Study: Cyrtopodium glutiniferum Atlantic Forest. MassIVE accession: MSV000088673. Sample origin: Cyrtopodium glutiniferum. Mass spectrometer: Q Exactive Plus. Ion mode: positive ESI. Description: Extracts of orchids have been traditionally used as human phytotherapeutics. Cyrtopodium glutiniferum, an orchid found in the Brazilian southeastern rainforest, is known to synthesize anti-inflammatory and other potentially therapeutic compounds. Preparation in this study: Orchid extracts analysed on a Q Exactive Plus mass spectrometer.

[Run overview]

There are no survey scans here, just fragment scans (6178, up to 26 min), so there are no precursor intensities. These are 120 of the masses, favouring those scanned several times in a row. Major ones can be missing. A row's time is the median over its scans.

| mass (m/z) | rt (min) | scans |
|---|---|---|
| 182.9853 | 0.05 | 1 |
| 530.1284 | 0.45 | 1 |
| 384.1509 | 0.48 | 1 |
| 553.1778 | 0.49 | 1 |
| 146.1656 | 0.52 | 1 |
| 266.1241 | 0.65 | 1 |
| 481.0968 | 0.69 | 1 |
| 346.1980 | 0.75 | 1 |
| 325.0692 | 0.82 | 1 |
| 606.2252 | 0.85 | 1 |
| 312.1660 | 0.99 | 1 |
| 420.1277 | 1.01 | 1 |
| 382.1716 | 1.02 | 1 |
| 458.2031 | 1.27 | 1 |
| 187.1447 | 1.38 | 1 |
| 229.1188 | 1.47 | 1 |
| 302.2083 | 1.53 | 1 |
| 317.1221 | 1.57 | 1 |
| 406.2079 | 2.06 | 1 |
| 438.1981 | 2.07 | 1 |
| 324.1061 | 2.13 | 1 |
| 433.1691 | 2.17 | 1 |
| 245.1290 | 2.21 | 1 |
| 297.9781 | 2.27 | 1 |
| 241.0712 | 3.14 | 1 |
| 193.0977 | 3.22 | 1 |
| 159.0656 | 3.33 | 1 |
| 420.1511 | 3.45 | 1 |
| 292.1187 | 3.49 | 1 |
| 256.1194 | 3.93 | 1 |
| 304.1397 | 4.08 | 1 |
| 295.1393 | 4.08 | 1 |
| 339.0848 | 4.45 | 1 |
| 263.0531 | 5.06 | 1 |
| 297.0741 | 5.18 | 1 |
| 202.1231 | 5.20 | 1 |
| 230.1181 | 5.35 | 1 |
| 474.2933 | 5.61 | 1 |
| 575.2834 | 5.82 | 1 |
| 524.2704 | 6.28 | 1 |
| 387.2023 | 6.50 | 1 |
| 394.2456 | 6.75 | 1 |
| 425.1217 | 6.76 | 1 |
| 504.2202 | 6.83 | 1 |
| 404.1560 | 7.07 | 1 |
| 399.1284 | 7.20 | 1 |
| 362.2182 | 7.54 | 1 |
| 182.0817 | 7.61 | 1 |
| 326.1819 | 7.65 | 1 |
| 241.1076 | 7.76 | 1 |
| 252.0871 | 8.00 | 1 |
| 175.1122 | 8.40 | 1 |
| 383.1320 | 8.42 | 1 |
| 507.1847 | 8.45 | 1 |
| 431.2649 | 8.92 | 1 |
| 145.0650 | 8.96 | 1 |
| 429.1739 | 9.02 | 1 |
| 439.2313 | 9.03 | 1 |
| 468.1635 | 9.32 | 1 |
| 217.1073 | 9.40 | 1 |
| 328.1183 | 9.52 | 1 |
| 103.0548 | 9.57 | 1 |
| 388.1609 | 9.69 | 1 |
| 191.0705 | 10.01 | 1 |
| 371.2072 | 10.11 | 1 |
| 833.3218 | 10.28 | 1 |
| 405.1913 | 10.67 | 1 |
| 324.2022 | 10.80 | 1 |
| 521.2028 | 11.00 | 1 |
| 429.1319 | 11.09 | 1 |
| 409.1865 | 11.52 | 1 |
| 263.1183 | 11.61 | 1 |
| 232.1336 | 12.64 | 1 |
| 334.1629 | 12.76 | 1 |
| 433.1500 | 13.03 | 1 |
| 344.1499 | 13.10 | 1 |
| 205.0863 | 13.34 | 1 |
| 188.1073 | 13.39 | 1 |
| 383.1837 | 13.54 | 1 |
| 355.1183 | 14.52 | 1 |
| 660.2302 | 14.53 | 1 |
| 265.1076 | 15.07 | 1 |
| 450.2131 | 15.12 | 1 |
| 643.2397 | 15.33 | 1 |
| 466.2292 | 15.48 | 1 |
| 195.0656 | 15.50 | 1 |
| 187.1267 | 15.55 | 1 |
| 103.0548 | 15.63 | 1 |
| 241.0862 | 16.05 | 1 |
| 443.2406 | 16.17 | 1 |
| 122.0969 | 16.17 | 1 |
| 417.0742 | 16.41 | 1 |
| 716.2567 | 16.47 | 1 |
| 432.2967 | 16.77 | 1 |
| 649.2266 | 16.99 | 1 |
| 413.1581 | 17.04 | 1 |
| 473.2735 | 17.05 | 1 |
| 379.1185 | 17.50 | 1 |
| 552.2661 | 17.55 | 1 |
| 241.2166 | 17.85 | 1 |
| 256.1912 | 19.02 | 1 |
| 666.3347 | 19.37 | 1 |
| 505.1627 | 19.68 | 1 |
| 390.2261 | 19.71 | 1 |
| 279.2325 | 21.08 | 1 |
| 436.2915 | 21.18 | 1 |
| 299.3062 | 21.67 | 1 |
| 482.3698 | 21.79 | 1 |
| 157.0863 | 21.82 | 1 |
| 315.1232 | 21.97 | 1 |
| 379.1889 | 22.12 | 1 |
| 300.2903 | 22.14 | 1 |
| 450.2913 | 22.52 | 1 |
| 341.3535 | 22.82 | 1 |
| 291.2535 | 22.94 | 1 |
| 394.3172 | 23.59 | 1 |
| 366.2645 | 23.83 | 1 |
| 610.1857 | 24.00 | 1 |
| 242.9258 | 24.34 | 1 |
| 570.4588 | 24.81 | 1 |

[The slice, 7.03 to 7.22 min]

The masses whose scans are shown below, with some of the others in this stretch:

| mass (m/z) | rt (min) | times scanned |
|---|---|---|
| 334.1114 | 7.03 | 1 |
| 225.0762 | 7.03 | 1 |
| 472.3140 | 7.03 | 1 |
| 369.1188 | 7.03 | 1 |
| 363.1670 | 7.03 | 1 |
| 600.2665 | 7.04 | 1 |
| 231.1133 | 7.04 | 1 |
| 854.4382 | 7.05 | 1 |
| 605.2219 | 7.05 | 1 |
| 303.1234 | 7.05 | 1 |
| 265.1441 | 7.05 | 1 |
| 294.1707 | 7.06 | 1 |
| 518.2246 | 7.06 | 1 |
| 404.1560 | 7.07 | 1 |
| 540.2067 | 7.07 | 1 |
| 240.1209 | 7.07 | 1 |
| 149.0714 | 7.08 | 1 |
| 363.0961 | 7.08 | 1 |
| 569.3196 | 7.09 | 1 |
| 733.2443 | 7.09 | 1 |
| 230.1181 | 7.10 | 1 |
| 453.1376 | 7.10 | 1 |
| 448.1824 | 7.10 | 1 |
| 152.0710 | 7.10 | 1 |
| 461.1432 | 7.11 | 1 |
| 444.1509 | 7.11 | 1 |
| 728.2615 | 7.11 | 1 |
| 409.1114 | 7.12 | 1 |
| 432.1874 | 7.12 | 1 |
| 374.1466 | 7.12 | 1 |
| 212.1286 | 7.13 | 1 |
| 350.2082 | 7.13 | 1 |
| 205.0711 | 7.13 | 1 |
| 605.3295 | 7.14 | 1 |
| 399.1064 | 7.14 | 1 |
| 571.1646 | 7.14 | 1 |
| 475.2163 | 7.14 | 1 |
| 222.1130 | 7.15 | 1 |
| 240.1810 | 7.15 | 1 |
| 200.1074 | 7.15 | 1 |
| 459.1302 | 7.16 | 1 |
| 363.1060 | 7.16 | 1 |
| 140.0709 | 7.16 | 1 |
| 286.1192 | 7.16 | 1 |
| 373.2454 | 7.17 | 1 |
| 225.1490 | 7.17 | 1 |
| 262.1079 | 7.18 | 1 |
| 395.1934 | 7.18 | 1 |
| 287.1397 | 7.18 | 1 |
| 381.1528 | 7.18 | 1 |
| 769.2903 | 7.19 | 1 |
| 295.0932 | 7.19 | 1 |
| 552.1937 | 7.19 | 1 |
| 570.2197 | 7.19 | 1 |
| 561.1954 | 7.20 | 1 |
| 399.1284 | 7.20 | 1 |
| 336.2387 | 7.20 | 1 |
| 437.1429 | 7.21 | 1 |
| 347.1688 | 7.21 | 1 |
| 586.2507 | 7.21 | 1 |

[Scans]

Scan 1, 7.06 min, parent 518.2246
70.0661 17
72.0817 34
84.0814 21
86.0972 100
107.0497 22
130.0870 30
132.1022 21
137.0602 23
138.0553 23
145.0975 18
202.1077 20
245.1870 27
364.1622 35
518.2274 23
Likely formula C23H35NO12 ([M+H]+, ion C23H36NO12+). A better scan would help confirm this.
Annotated peaks: 518.2274 precursor | 364.1622 C15H26NO9+ (loss of C8H10O3) | 202.1077 C9H16NO4+ | 138.0553 C7H8NO2+ | 137.0602 C8H9O2+ | 132.1022 C6H14NO2+ | 130.0870 C6H12NO2+ | 107.0497 C7H7O+ | 86.0972 C5H12N+ | 84.0814 C5H10N+ | 72.0817 C4H10N+ | 70.0661 C4H8N+

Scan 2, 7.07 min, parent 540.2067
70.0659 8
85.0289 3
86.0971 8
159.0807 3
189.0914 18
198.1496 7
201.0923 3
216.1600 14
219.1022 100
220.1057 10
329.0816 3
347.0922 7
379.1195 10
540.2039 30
Appears at about the same time as scan 1, and together they fit one molecule, C23H35NO12, as [M+H]+ there and [M+Na]+ here. The ion is then C23H35NNaO12+.
Annotated peaks: 540.2039 precursor | 219.1022 C13H15O3+ | 216.1600 C11H22NO3+ | 198.1496 C11H20NO2+ | 189.0914 C12H13O2+ | 86.0971 C5H12N+ | 70.0659 C4H8N+

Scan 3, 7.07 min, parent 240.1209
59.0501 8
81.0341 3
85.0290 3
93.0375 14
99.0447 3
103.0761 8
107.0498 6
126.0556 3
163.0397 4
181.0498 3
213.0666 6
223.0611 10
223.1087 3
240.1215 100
By mass alone: 103.0761 C5H11O2+, 99.0447 C5H7O2+, 85.0290 C4H5O2+. Formula: undetermined. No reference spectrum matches.

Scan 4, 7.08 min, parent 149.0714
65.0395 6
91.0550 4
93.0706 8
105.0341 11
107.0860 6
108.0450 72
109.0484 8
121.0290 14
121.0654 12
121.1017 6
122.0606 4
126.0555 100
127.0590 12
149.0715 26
Best ion formula, uncertain: C8H9N2O+.

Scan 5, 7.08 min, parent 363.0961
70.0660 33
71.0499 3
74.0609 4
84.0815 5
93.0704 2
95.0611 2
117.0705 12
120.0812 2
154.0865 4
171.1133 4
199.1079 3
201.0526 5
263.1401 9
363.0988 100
By mass alone: 171.1133 C8H15N2O2+, 120.0812 C8H10N+, 117.0705 C9H9+, 95.0611 C5H7N2+, 93.0704 C7H9+, 84.0815 C5H10N+, 74.0609 C3H8NO+, 71.0499 C4H7O+, 70.0660 C4H8N+. Commonly read as 70.0660 (proline immonium), though other structures fit. Formula: undetermined. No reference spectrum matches.

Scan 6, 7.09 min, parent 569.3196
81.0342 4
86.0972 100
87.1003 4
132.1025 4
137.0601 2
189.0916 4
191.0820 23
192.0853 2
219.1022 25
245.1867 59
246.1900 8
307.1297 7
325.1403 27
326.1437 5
By mass alone: 86.0972 C5H12N+. Commonly read as 86.0972 (leucine or isoleucine immonium), though other structures fit. Ranked ion formulas (unconfirmed): C27H45N4O9+, score 0.21. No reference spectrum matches.

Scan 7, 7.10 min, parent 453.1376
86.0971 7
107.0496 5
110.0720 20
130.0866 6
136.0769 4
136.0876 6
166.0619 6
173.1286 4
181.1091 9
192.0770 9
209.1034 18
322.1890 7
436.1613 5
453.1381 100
By mass alone: 136.0876 C7H10N3+, 136.0769 C8H10NO+, 130.0866 C6H12NO2+, 110.0720 C5H8N3+, 107.0496 C7H7O+, 86.0971 C5H12N+. Commonly read as 136.0769 (tyrosine immonium), 110.0720 (histidine immonium), 86.0971 (leucine or isoleucine immonium), though other structures fit. Ranked ion formulas (unconfirmed): C17H21N6O9+, score 0.37. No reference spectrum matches.

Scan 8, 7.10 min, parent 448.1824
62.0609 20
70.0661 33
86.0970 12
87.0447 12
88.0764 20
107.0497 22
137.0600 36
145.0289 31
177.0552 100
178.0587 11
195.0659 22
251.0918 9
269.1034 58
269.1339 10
Ion formula C19H30NO11+; adduct and structure open.
Annotated peaks: 269.1034 C13H17O6+ (loss of C6H13NO5) | 251.0918 C13H15O5+ (loss of C6H15NO6) | 195.0659 C10H11O4+ | 177.0552 C10H9O3+ | 145.0289 C9H5O2+ | 137.0600 C8H9O2+ | 107.0497 C7H7O+ | 87.0447 C4H7O2+

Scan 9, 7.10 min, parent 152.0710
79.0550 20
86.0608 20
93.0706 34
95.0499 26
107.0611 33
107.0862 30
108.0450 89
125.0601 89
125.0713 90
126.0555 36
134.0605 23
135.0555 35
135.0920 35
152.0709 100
Ion formula C8H10NO2+; adduct and structure open.
Annotated peaks: 152.0709 precursor | 134.0605 C8H8NO+ (loss of H2O) | 126.0555 C6H8NO2+ (loss of C2H2) | 125.0601 C7H9O2+ (loss of HCN) | 108.0450 C6H6NO+ (loss of C2H4O) | 95.0499 C6H7O+ (loss of C2H3NO) | 93.0706 C7H9+ (loss of CHNO2) | 86.0608 C4H8NO+ (loss of C4H2O) | 79.0550 C6H7+ (loss of C2H3NO2)

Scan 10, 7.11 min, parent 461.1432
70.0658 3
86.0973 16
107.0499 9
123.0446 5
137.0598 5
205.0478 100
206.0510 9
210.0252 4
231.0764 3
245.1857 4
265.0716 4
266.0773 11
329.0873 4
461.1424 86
By mass alone: 123.0446 C7H7O2+, 107.0499 C7H7O+, 86.0973 C5H12N+. Commonly read as 86.0973 (leucine or isoleucine immonium), though other structures fit. Formula: undetermined. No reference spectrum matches.

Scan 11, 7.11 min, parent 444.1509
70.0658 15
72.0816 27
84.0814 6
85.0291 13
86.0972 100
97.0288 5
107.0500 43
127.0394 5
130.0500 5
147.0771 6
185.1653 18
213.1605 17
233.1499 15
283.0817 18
By mass alone: 147.0771 C5H11N2O3+, 107.0500 C7H7O+, 86.0972 C5H12N+, 85.0291 C4H5O2+, 84.0814 C5H10N+, 72.0816 C4H10N+, 70.0658 C4H8N+. Commonly read as 86.0972 (leucine or isoleucine immonium), though other structures fit. Formula: undetermined. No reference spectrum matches.

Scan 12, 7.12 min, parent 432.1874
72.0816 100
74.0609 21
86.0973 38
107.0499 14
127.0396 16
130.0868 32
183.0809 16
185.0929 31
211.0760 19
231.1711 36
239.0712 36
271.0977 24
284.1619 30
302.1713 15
Ion formula C19H30NO10+; adduct and structure open. A better scan would help confirm this.
Annotated peaks: 271.0977 C16H15O4+ | 211.0760 C14H11O2+ | 183.0809 C13H11O+ | 127.0396 C6H7O3+ | 107.0499 C7H7O+

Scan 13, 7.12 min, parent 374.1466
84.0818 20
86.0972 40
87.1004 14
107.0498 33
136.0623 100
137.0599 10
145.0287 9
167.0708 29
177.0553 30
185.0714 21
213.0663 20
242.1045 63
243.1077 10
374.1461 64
Likely OCC1OC(n2cnc3c(NCc4cccc(O)c4)ncnc32)C(O)C1O or a close isomer (C17H19N5O5, [M+H]+).
Annotated peaks: 374.1461 precursor | 242.1045 C12H12N5O+ (loss of C5H8O4) | 213.0663 C12H9N2O2+ (loss of C5H11N3O3) | 185.0714 C11H9N2O+ (loss of C6H11N3O4) | 177.0553 C10H9O3+ (loss of C7H11N5O2) | 167.0708 C9H11O3+ | 145.0287 C9H5O2+ | 137.0599 C8H9O2+ | 136.0623 C5H6N5+ | 107.0498 C7H7O+ | 86.0972 C5H12N+ | 84.0818 C5H10N+

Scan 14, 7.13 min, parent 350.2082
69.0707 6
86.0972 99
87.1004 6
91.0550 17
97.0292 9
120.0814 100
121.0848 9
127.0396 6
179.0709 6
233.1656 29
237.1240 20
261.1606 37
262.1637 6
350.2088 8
[M+H]+ of C18H27N3O4; a weak lead is Ile-Phe-Ala, CCC(C)C(N)C(=O)NC(Cc1ccccc1)C(=O)NC(C)C(=O)O or something close to it.
Chance of each structure for C18H27N3O4 [M+H]+: 29% Ile-Phe-Ala, CCC(C)C(N)C(=O)NC(Cc1ccccc1)C(=O)NC(C)C(=O)O | 71% other
Annotated peaks: 350.2088 precursor | 261.1606 C15H21N2O2+ (loss of C3H7NO2) | 237.1240 C12H17N2O3+ (loss of C6H11NO) | 233.1656 C14H21N2O+ (loss of C4H7NO3) | 179.0709 C10H11O3+ (loss of C8H17N3O) | 127.0396 C6H7O3+ | 120.0814 C8H10N+ | 97.0292 C5H5O2+ | 91.0550 C7H7+ | 86.0972 C5H12N+ | 69.0707 C5H9+

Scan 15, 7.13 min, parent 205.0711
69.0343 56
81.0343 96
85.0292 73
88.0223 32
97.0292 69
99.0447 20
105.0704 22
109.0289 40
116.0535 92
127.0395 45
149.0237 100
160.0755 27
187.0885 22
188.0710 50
Ion formula C8H13O6+; adduct and structure open. May be an in-source fragment.

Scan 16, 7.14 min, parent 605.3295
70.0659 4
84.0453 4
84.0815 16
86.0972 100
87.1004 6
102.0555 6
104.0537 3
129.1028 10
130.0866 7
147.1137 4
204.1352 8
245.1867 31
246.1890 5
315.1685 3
Ranked ion formulas (unconfirmed): C28H49N2O12+, score 0.55. If C28H49N2O12+: fragments: 245.1867 C12H25N2O3+, 130.0866 C6H12NO2+, 129.1028 C6H13N2O+, 102.0555 C4H8NO2+, 86.0972 C5H12N+, 84.0815 C5H10N+, 84.0453 C4H6NO+, 70.0659 C4H8N+. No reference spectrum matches.

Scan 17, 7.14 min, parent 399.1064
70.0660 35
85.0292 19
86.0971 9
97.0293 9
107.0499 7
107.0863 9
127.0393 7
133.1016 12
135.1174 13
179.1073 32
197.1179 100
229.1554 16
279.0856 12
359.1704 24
By mass alone: 135.1174 C10H15+, 133.1016 C10H13+, 127.0393 C6H7O3+, 107.0863 C8H11+, 107.0499 C7H7O+, 97.0293 C5H5O2+, 86.0971 C5H12N+, 85.0292 C4H5O2+, 70.0660 C4H8N+. Commonly read as 70.0660 (proline immonium), though other structures fit. Formula: undetermined. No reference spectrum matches.

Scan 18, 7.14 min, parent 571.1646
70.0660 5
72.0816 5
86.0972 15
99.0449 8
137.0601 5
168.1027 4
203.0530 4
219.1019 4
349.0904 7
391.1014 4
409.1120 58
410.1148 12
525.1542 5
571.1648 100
Losses from the precursor: C6H10O5 to 409.1120. By mass alone: 99.0449 C5H7O2+, 86.0972 C5H12N+, 72.0816 C4H10N+. Commonly read as 86.0972 (leucine or isoleucine immonium), though other structures fit. Formula: undetermined. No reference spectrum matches.

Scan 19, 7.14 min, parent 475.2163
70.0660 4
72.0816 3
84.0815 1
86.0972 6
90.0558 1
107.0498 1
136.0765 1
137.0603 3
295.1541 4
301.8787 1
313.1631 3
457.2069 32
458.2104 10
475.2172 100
Losses from the precursor: H2O to 457.2069, C6H12O6 to 295.1541. By mass alone: 137.0603 C8H9O2+, 86.0972 C5H12N+, 72.0816 C4H10N+, 70.0660 C4H8N+. Commonly read as 86.0972 (leucine or isoleucine immonium), though other structures fit. Formula: undetermined. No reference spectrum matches.

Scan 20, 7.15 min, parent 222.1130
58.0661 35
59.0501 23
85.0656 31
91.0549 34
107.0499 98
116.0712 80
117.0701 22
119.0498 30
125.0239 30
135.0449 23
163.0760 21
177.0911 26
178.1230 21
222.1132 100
Likely formula C12H15NO3 ([M+H]+, ion C12H16NO3+).
Annotated peaks: 222.1132 precursor | 178.1230 C11H16NO+ (loss of CO2) | 177.0911 C11H13O2+ (loss of CH3NO) | 163.0760 C10H11O2+ (loss of C2H5NO) | 135.0449 C8H7O2+ (loss of C4H9NO) | 125.0239 C6H5O3+ (loss of C6H11N) | 119.0498 C8H7O+ (loss of C4H9NO2) | 117.0701 C9H9+ (loss of C3H7NO3) | 116.0712 C5H10NO2+ (loss of C7H6O) | 107.0499 C7H7O+ (loss of C5H9NO2) | 91.0549 C7H7+ (loss of C5H9NO3) | 85.0656 C5H9O+ (loss of C7H7NO2) | 59.0501 C3H7O+ (loss of C9H9NO2) | 58.0661 C3H8N+ (loss of C9H8O3)

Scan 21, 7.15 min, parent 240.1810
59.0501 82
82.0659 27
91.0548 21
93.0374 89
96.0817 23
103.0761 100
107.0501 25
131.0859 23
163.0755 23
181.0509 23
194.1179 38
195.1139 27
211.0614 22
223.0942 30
Best ion formula, uncertain: C10H26NO5+.
Annotated peaks: 107.0501 C7H7O+ | 103.0761 C5H11O2+ | 91.0548 C7H7+ | 59.0501 C3H7O+

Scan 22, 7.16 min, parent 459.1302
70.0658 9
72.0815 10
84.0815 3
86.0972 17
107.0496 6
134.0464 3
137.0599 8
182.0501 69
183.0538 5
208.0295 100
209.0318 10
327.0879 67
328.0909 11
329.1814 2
Likely CSc1nc(NC(=O)NC(C(=O)O)C(C)O)c2ncn(C3OC(CO)C(O)C3O)c2n1 (C16H22N6O8S, [M+H]+). Class: Purine nucleosides.
Chance of each structure for C16H22N6O8S [M+H]+: 72% CSc1nc(NC(=O)NC(C(=O)O)C(C)O)c2ncn(C3OC(CO)C(O)C3O)c2n1 | 28% other
Annotated peaks: 137.0599 C8H9O2+ | 107.0496 C7H7O+ | 86.0972 C5H12N+ | 72.0815 C4H10N+ | 70.0658 C4H8N+

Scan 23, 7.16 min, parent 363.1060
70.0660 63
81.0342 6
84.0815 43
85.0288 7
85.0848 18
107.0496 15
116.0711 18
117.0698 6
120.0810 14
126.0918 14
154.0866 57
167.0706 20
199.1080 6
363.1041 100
By mass alone: 154.0866 C8H12NO2+, 126.0918 C7H12NO+, 120.0810 C8H10N+, 116.0711 C5H10NO2+, 107.0496 C7H7O+, 85.0288 C4H5O2+, 84.0815 C5H10N+, 81.0342 C5H5O+. Commonly read as 120.0810 (phenylalanine immonium), 84.0815 (lysine or pipecolate immonium), though other structures fit. Formula: undetermined. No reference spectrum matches.

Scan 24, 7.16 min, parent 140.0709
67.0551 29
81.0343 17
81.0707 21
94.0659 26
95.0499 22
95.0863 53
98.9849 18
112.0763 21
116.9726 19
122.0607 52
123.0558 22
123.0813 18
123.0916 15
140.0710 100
Ion formula C7H10NO2+; adduct and structure open.
Annotated peaks: 140.0710 precursor | 122.0607 C7H8NO+ (loss of H2O) | 112.0763 C6H10NO+ (loss of CO) | 95.0499 C6H7O+ (loss of CH3NO) | 94.0659 C6H8N+ (loss of CH2O2) | 81.0707 C6H9+ (loss of CHNO2) | 81.0343 C5H5O+ (loss of C2H5NO) | 67.0551 C5H7+ (loss of C2H3NO2)

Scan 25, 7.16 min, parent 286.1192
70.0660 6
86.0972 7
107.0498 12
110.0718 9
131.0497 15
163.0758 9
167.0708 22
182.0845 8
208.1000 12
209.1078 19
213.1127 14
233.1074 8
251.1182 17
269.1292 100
Likely formula C15H15N3O3 ([M+H]+, ion C15H16N3O3+). Much of the strong signal is not assigned to this ion.

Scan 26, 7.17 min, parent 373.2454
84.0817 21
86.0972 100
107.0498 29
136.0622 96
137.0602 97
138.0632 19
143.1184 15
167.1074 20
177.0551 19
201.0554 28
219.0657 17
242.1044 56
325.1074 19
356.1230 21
Best ion formula, uncertain: C17H33N4O5+. The call may need more than this one scan.
Annotated peaks: 242.1044 C11H16NO5+ (loss of C6H17N3) | 201.0554 C12H9O3+ | 177.0551 C10H9O3+ | 167.1074 C10H15O2+ | 143.1184 C7H15N2O+ | 137.0602 C8H9O2+ | 107.0498 C7H7O+ | 86.0972 C5H12N+ | 84.0817 C5H10N+

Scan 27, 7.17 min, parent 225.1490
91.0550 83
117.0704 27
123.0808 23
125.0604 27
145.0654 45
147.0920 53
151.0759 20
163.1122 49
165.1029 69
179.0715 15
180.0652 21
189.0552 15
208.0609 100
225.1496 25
Best ion formula, uncertain: C13H21O3+.

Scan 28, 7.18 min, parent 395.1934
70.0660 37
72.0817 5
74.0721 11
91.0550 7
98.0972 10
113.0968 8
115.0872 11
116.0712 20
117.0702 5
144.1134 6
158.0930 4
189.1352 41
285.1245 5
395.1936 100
Likely formula C18H26N4O6 ([M+H]+, ion C18H27N4O6+).
Annotated peaks: 395.1936 precursor | 285.1245 C16H17N2O3+ | 189.1352 C7H17N4O2+ | 158.0930 C6H12N3O2+ | 144.1134 C6H14N3O+ | 117.0702 C9H9+ | 116.0712 C5H10NO2+ | 115.0872 C5H11N2O+ | 113.0968 C7H13O+ | 98.0972 C6H12N+ | 91.0550 C7H7+ | 72.0817 C4H10N+ | 70.0660 C4H8N+

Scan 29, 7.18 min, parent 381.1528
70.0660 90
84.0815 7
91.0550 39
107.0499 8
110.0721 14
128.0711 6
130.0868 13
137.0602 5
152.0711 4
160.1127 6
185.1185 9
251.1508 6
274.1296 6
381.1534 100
By mass alone: 160.1127 C11H14N+, 130.0868 C6H12NO2+, 128.0711 C6H10NO2+, 110.0721 C5H8N3+, 107.0499 C7H7O+, 91.0550 C7H7+, 84.0815 C5H10N+. Commonly read as 110.0721 (histidine immonium), 91.0550 (benzyl or tropylium), though other structures fit. Formula: undetermined. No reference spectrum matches.

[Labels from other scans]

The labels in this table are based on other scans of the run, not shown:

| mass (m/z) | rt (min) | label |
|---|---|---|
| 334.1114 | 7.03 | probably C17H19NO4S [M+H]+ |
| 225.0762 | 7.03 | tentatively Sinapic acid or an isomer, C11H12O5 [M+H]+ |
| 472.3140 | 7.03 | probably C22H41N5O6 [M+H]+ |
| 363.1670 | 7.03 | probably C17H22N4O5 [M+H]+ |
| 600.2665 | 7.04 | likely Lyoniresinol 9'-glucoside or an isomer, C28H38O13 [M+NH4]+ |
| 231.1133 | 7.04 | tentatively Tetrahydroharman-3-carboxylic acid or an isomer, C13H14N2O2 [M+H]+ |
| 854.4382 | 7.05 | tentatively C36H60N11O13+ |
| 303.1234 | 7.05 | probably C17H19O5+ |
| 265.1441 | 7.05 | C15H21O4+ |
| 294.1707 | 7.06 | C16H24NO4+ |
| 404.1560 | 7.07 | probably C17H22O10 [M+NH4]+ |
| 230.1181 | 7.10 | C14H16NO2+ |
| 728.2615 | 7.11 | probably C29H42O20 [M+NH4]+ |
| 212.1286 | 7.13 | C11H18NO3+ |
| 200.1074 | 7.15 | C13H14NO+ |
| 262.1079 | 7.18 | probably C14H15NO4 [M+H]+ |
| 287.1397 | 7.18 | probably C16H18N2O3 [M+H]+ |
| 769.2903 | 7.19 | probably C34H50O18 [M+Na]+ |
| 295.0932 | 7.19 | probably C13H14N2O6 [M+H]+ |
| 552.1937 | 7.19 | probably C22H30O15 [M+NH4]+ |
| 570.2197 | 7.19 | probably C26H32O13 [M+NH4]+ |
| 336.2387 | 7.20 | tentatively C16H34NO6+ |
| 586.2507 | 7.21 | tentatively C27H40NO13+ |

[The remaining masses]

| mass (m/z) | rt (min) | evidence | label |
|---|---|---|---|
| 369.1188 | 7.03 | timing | probably [M+H-H2O]+ of the molecule that gives 404.1560 (C17H22O10) |
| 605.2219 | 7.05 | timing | probably [M+Na]+ of the molecule that gives 600.2665 (likely Lyoniresinol 9'-glucoside or an isomer) |
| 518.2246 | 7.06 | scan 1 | probably C23H35NO12 [M+H]+ |
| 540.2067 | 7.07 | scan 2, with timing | probably [M+Na]+ of the molecule that gives 518.2246 (C23H35NO12) |
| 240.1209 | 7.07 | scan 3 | not assigned |
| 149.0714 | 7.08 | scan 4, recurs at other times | tentatively C8H9N2O+ (perhaps background, or a peak's tail) |
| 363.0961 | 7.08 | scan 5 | not assigned |
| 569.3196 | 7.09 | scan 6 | not assigned |
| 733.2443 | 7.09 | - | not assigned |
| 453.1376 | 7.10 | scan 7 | not assigned |
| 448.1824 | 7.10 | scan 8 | C19H30NO11+ |
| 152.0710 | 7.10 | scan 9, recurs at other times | C8H10NO2+ (perhaps background, or a peak's tail) |
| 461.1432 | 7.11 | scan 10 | not assigned |
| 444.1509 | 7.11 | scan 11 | not assigned |
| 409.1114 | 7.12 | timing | probably [M+Na]+ of the molecule that gives 404.1560 (C17H22O10) |
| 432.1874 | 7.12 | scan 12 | probably C19H30NO10+ |
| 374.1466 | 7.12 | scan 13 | likely OCC1OC(n2cnc3c(NCc4cccc(O)c4)ncnc32)C(O)C1O or an isomer, C17H19N5O5 [M+H]+ |
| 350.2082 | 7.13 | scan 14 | tentatively Ile-Phe-Ala or an isomer, C18H27N3O4 [M+H]+ |
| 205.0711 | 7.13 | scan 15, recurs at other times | probably C8H13O6+ (perhaps background, or a peak's tail) |
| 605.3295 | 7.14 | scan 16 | not assigned |
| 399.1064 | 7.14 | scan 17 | not assigned |
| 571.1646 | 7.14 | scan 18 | not assigned |
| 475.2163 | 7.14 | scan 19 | not assigned |
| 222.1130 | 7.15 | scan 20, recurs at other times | probably C12H15NO3 [M+H]+ (perhaps background, or a peak's tail) |
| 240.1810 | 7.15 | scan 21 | tentatively C10H26NO5+ |
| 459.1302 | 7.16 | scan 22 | likely CSc1nc(NC(=O)NC(C(=O)O)C(C)O)c2ncn(C3OC(CO)C(O)C3O)c2n1, C16H22N6O8S [M+H]+ |
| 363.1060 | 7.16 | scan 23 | not assigned |
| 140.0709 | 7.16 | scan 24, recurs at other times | C7H10NO2+ (perhaps background, or a peak's tail) |
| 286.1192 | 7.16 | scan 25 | probably C15H15N3O3 [M+H]+ (the spectrum may be mixed) |
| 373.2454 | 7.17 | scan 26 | tentatively C17H33N4O5+ |
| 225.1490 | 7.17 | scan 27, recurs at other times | tentatively C13H21O3+ (perhaps background, or a peak's tail) |
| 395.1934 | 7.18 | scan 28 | probably C18H26N4O6 [M+H]+ |
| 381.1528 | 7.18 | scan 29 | not assigned |
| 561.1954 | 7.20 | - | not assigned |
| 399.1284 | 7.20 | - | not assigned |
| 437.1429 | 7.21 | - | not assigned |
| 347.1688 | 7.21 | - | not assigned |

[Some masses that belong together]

- At 7.04 min, 2 masses probably come from one molecule, likely Lyoniresinol 9'-glucoside or an isomer (C28H38O13): 600.2665 [M+NH4]+ and 605.2219 [M+Na]+.
- At 7.06 min, 2 masses probably come from one molecule, C23H35NO12: 518.2246 [M+H]+ and 540.2067 [M+Na]+.
- At 7.07 min, 3 masses probably come from one molecule, C17H22O10: 404.1560 [M+NH4]+, 409.1114 [M+Na]+ and 369.1188 [M+H-H2O]+.